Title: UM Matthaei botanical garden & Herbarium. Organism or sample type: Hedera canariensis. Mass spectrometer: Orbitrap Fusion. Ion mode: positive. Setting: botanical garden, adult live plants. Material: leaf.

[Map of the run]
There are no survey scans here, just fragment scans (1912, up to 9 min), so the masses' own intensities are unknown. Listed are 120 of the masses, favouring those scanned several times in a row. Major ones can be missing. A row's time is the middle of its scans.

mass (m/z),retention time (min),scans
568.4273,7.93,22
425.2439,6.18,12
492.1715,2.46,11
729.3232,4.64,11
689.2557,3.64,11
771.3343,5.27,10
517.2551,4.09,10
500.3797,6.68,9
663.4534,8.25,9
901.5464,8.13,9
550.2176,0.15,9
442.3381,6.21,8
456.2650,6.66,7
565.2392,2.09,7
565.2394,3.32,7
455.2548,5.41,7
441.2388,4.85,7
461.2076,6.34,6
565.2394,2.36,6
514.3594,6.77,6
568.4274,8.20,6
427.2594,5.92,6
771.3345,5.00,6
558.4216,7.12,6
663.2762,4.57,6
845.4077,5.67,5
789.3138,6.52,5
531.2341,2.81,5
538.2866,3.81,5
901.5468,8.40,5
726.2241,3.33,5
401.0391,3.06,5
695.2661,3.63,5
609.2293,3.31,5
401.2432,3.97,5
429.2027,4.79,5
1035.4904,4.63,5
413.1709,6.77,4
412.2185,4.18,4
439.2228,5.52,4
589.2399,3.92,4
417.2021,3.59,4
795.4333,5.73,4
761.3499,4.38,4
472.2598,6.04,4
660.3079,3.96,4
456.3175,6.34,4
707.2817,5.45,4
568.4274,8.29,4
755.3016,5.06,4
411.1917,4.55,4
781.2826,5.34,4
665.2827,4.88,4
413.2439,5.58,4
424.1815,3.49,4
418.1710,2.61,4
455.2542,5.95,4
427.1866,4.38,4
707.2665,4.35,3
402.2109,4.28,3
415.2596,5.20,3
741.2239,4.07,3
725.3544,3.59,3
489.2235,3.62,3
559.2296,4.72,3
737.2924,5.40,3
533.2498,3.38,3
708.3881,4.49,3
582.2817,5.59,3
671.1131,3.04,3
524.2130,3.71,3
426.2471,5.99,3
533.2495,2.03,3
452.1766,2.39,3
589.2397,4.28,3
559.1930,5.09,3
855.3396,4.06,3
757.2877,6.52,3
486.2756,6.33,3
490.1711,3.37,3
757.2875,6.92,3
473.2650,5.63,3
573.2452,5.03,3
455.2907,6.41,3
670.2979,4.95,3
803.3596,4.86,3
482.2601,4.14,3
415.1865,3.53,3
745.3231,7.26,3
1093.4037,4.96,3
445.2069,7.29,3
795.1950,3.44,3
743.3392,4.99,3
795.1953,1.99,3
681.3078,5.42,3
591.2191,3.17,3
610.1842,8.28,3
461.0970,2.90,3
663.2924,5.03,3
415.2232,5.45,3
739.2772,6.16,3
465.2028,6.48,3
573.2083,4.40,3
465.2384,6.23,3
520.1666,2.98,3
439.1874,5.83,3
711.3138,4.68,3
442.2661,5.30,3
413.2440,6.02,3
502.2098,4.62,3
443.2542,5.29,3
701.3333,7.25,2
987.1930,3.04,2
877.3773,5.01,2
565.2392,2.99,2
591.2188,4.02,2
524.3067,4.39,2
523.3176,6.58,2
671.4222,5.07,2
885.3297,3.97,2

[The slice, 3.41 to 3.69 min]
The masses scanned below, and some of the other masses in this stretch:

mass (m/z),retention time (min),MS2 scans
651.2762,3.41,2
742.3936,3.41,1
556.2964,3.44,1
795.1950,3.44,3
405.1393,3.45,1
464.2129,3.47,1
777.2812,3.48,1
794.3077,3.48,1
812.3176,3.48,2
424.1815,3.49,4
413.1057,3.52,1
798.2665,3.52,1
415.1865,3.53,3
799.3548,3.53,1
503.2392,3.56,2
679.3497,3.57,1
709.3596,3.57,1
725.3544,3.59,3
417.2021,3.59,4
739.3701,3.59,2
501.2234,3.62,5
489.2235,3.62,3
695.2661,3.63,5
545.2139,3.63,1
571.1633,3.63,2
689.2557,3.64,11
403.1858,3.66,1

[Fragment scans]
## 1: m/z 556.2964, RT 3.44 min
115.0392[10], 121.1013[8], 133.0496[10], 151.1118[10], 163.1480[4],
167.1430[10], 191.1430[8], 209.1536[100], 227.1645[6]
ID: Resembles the [M+NH4]+ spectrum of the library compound (CC(C=CC1(O)C(C)CC(=O)CC1(C)C)OC1OC(COC2OCC(O)C(O)C2O)C(O)C(O)C1O, m/z 538.2858); the precursor differs by +H2O. Ion formula C24H46NO13+. The formula is firmer than the structure.
Assigned peaks: 115.0392: C5H7O3+; 121.1013: C9H13+; 133.0496: C5H9O4+; 151.1118: C10H15O+; 163.1480: C12H19+; 167.1430: C11H19O+; 191.1430: C13H19O+; 209.1536: C13H21O2+; 227.1645: C13H23O3+

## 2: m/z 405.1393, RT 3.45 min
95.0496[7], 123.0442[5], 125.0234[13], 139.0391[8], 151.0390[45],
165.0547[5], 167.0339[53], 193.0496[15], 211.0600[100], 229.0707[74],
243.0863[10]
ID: [M+H]+ of C17H24O11; a weak lead is Kingiside, COC(=O)C1=COC(OC2OC(CO)C(O)C(O)C2O)C2C(C)OC(=O)CC12 or something close to it. Confidence 0.70.
Assigned peaks: 95.0496: C6H7O+; 123.0442: C7H7O2+; 125.0234: C6H5O3+; 139.0391: C7H7O3+; 151.0390: C8H7O3+; 165.0547: C9H9O3+; 167.0339: C8H7O4+; 193.0496: C10H9O4+; 211.0600: C10H11O5+; 229.0707: C10H13O6+; 243.0863: C11H15O6+

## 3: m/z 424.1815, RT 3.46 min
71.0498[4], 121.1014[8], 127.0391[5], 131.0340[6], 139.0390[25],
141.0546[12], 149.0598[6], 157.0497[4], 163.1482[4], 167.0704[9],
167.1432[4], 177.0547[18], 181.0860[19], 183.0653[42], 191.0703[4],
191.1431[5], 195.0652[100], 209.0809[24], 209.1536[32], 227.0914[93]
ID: Putatively Morroniside (C17H26O11, [M+NH4]+): COC(=O)C1=COC(OC2OC(CO)C(O)C(O)C2O)C2C(C)OC(O)CC12 A positional isomer or stereoisomer could give the same spectrum.
Assigned peaks: 127.0391: C6H7O3+; 131.0340: C5H7O4+; 139.0390: C7H7O3+; 141.0546: C7H9O3+; 149.0598: C9H9O2+; 157.0497: C7H9O4+; 167.0704: C9H11O3+; 177.0547: C10H9O3+; 181.0860: C10H13O3+; 183.0653: C9H11O4+; 191.0703: C11H11O3+; 195.0652: C10H11O4+; 209.0809: C11H13O4+; 227.0914: C11H15O5+

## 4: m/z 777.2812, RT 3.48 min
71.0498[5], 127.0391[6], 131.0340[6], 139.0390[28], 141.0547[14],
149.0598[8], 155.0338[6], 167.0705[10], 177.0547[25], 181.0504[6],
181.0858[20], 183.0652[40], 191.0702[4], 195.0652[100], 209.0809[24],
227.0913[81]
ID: The ion is C34H49O20+. Confidence 1.00.
Assigned peaks: 71.0498: C4H7O+; 127.0391: C6H7O3+; 131.0340: C5H7O4+; 139.0390: C7H7O3+; 141.0547: C7H9O3+; 149.0598: C9H9O2+; 155.0338: C7H7O4+; 167.0705: C9H11O3+; 177.0547: C10H9O3+; 181.0504: C9H9O4+; 181.0858: C10H13O3+; 183.0652: C9H11O4+; 191.0702: C11H11O3+; 195.0652: C10H11O4+; 209.0809: C11H13O4+; 227.0913: C11H15O5+

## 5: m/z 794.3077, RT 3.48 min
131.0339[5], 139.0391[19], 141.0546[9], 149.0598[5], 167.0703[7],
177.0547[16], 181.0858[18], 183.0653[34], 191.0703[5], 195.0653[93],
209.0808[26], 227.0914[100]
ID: C34H52NO20+; most likely C34H48O20 as [M+NH4]+. No structure assigned. Confidence 0.99.
Assigned peaks: 131.0339: C5H7O4+; 139.0391: C7H7O3+; 141.0546: C7H9O3+; 149.0598: C9H9O2+; 167.0703: C9H11O3+; 177.0547: C10H9O3+; 181.0858: C10H13O3+; 183.0653: C9H11O4+; 191.0703: C11H11O3+; 195.0653: C10H11O4+; 209.0808: C11H13O4+; 227.0914: C11H15O5+

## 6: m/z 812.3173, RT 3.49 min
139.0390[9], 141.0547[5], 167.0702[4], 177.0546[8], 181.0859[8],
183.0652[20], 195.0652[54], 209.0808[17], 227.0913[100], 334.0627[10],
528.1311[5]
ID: [M+NH4]+ of C34H50O21; a weak lead is COC(=O)C1=COC(OC2OC(COC3CC4C(C(=O)OC)=COC(OC5OC(CO)C(O)C(O)C5O)C4C(C)O3)C(O)C(O)C2O)C2C(C)OC(O)CC12 or something close to it. Confidence 0.51.
Structure candidates for C34H50O21 [M+NH4]+, most likely first: COC(=O)C1=COC(OC2OC(COC3CC4C(C(=O)OC)=COC(OC5OC(CO)C(O)C(O)C5O)C4C(C)O3)C(O)C(O)C2O)C2C(C)OC(O)CC12 21%; COC(=O)C1=COC(OC2OC(CO)C(O)C(O)C2O)C2C(C)OC(OC3C(OC4OC=C(C(=O)OC)C5CC(O)OC(C)C45)OC(CO)C(O)C3O)CC12 (in silico) 3%; none of these 76%
Assigned peaks: 139.0390: C7H7O3+; 141.0547: C7H9O3+; 167.0702: C9H11O3+; 177.0546: C10H9O3+; 181.0859: C10H13O3+; 183.0652: C9H11O4+; 195.0652: C10H11O4+; 209.0808: C11H13O4+; 227.0913: C11H15O5+

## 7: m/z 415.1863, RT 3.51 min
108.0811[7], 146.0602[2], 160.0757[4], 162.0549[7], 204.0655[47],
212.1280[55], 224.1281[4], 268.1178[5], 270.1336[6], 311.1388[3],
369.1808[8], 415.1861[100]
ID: The ion is C22H27N2O6+. Confidence 1.00.
Assigned peaks: 108.0811: C7H10N+; 146.0602: C9H8NO+; 160.0757: C10H10NO+; 162.0549: C9H8NO2+; 204.0655: C11H10NO3+; 212.1280: C11H18NO3+; 224.1281: C12H18NO3+; 268.1178: C13H18NO5+; 270.1336: C13H20NO5+; 311.1388: C18H19N2O3+; 369.1808: C21H25N2O4+; 415.1861: C22H27N2O6+ precursor

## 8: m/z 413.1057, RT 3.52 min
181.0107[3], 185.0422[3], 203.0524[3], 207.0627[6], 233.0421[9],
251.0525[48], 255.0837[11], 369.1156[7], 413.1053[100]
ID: Secologanoside 7-methyl ester, C16H22O11, [M+Na]+, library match (level 2). SMILES C=CC1C(OC2OC(CO)C(O)C(O)C2O)OC=C(C(=O)O)C1CC(=O)O Regioisomers cannot be ruled out by MS2.
Assigned peaks: 181.0107: C6H6NaO5+; 185.0422: C6H10NaO5+; 203.0524: C6H12NaO6+; 207.0627: C9H12NaO4+; 233.0421: C10H10NaO5+; 251.0525: C10H12NaO6+; 255.0837: C10H16NaO6+; 369.1156: C15H22NaO9+; 413.1053: C16H22NaO11+ precursor

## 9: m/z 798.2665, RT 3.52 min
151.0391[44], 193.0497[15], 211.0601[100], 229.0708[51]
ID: [2M+NH4]+ of C16H22O11; a weak lead is Secologanoside 7-methyl ester, C=CC1C(OC2OC(CO)C(O)C(O)C2O)OC=C(C(=O)O)C1CC(=O)O or something close to it. This ion alone may not settle the call. Confidence 0.63.
Assigned peaks: 151.0391: C8H7O3+; 193.0497: C10H9O4+; 211.0601: C10H11O5+; 229.0708: C10H13O6+

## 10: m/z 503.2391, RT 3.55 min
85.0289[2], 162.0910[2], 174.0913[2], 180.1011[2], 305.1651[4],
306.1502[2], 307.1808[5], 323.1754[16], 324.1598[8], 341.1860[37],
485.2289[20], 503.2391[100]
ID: C26H35N2O8+; most likely C26H34N2O8 as [M+H]+. No structure assigned. Confidence 0.83.
Assigned peaks: 85.0289: C4H5O2+; 162.0910: C10H12NO+; 174.0913: C11H12NO+; 180.1011: C10H14NO2+; 305.1651: C20H21N2O+; 307.1808: C20H23N2O+; 323.1754: C20H23N2O2+; 324.1598: C20H22NO3+; 341.1860: C20H25N2O3+; 485.2289: C26H33N2O7+; 503.2391: C26H35N2O8+ precursor

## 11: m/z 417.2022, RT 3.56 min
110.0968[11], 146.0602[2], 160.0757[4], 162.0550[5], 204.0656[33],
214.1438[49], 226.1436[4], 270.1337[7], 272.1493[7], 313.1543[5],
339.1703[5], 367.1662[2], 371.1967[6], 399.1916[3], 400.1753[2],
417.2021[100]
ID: C22H29N2O6+; most likely C22H28N2O6 as [M+H]+. No structure assigned. Confidence 0.99.
Structure candidates for C22H28N2O6 [M+H]+, most likely first: CCC1CN2C(C(=O)O)Cc3c([nH]c4ccc(O)cc34)C2CC1C(CO)C(=O)OC 44%; none of these 56%
Assigned peaks: 110.0968: C7H12N+; 146.0602: C9H8NO+; 160.0757: C10H10NO+; 162.0550: C9H8NO2+; 204.0656: C11H10NO3+; 214.1438: C11H20NO3+; 226.1436: C12H20NO3+; 270.1337: C13H20NO5+; 272.1493: C13H22NO5+; 313.1543: C18H21N2O3+; 339.1703: C20H23N2O3+; 367.1662: C21H23N2O4+; 371.1967: C21H27N2O4+; 399.1916: C22H27N2O5+; 400.1753: C22H26NO6+; 417.2021: C22H29N2O6+ precursor

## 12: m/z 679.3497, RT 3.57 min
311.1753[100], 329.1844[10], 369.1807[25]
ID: [M+H]+ of C40H46N4O6; a weak lead is CCC12CC34CC(C(=O)OC)=C5Nc6ccccc6C5(CCN3C1C1CC3(C(C)O)C5OC5CN5CCC6(c7ccccc7NC16O2)C53)C4O or something close to it. Confidence 0.50.
Structure candidates for C40H46N4O6 [M+H]+, most likely first: CCC12CC34CC(C(=O)OC)=C5Nc6ccccc6C5(CCN3C1C1CC3(C(C)O)C5OC5CN5CCC6(c7ccccc7NC16O2)C53)C4O 11%; CCC12CC34CC(C(=O)OC)=C5Nc6ccccc6C5(CCN3C1C1CC3(CCO)C5OC5CN5CCC6(c7ccccc7NC16O2)C53)C4O 5%; none of these 84%
Assigned peaks: 311.1753: C19H23N2O2+; 329.1844: C16H27NO6+•; 369.1807: C21H25N2O4+

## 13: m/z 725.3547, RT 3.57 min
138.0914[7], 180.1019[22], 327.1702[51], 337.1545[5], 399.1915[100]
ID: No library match. Formula candidates: C41H49N4O8+ 0.13. Low-mass fragments fit 138.0914 C8H12NO+.

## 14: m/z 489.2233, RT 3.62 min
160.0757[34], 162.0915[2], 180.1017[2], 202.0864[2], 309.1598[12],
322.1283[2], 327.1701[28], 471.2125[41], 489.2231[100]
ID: C25H33N2O8+; most likely C25H32N2O8 as [M+H]+. No structure assigned. Confidence 0.98.
Structure candidates for C25H32N2O8 [M+H]+, most likely first: CC=C(CO)C1CC(=O)N2CCc3c([nH]c4ccc(OC5OC(CO)C(O)C(O)C5O)cc34)C2C1 10%; none of these 90%
Assigned peaks: 160.0757: C10H10NO+; 162.0915: C10H12NO+; 180.1017: C10H14NO2+; 202.0864: C12H12NO2+; 309.1598: C19H21N2O2+; 322.1283: C16H20NO6+; 327.1701: C19H23N2O3+; 471.2125: C25H31N2O7+; 489.2231: C25H33N2O8+ precursor

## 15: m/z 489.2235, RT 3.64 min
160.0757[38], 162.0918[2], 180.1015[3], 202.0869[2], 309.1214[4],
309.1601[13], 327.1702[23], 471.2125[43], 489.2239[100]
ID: C25H33N2O8+; most likely C25H32N2O8 as [M+H]+. No structure assigned. Confidence 0.98.
Structure candidates for C25H32N2O8 [M+H]+, most likely first: CC=C(CO)C1CC(=O)N2CCc3c([nH]c4ccc(OC5OC(CO)C(O)C(O)C5O)cc34)C2C1 10%; none of these 90%
Assigned peaks: 160.0757: C10H10NO+; 162.0918: C10H12NO+; 180.1015: C10H14NO2+; 202.0869: C12H12NO2+; 309.1601: C19H21N2O2+; 327.1702: C19H23N2O3+; 471.2125: C25H31N2O7+; 489.2239: C25H33N2O8+ precursor

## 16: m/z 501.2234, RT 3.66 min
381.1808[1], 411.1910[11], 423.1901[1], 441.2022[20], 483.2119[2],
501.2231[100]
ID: C26H33N2O8+; most likely C26H32N2O8 as [M+H]+. No structure assigned. Confidence 0.76.
Assigned peaks: 381.1808: C22H25N2O4+; 411.1910: C23H27N2O5+; 441.2022: C24H29N2O6+; 483.2119: C26H31N2O7+; 501.2231: C26H33N2O8+ precursor

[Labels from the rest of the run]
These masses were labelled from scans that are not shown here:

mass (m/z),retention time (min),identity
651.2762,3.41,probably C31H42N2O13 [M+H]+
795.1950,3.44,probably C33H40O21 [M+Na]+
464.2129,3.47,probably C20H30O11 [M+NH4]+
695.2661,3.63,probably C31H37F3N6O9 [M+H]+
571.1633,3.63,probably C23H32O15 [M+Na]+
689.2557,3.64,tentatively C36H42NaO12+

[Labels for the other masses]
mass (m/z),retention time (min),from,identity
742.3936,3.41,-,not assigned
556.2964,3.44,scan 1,C24H46NO13+
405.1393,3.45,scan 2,"tentatively Kingiside or an isomer, C17H24O11 [M+H]+"
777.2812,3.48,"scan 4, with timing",probably [M+H-H2O]+ of the molecule that gives 812.3176 (C34H50O21)
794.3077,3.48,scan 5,probably C34H48O20 [M+NH4]+
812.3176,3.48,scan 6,"tentatively COC(=O)C1=COC(OC2OC(COC3CC4C(C(=O)OC)=COC(OC5OC(CO)C(O)C(O)C5O)C4C(C)O3)C(O)C(O)C2O)C2C(C)OC(O)CC12 or an isomer, C34H50O21 [M+NH4]+"
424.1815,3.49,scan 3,"putatively Morroniside or an isomer, C17H26O11 [M+NH4]+"
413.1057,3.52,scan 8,"putatively Secologanoside 7-methyl ester or an isomer, C16H22O11 [M+Na]+"
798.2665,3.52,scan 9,"tentatively Secologanoside 7-methyl ester or an isomer, C16H22O11 [2M+NH4]+"
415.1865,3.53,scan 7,C22H27N2O6+
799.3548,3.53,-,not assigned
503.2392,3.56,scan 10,probably C26H34N2O8 [M+H]+
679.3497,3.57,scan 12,"tentatively CCC12CC34CC(C(=O)OC)=C5Nc6ccccc6C5(CCN3C1C1CC3(C(C)O)C5OC5CN5CCC6(c7ccccc7NC16O2)C53)C4O or an isomer, C40H46N4O6 [M+H]+"
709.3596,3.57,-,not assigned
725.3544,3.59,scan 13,not assigned
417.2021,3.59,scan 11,probably C22H28N2O6 [M+H]+
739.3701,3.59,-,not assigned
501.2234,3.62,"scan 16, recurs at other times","probably C26H32N2O8 [M+H]+ (perhaps background, or a peak's tail)"
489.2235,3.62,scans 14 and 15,probably C25H32N2O8 [M+H]+
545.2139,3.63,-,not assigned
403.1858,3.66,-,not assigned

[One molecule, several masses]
- At 3.48 min, 2 masses probably come from one molecule, tentatively COC(=O)C1=COC(OC2OC(COC3CC4C(C(=O)OC)=COC(OC5OC(CO)C(O)C(O)C5O)C4C(C)O3)C(O)C(O)C2O)C2C(C)OC(O)CC12 or an isomer (C34H50O21): 812.3176 [M+NH4]+ and 777.2812 [M+H-H2O]+.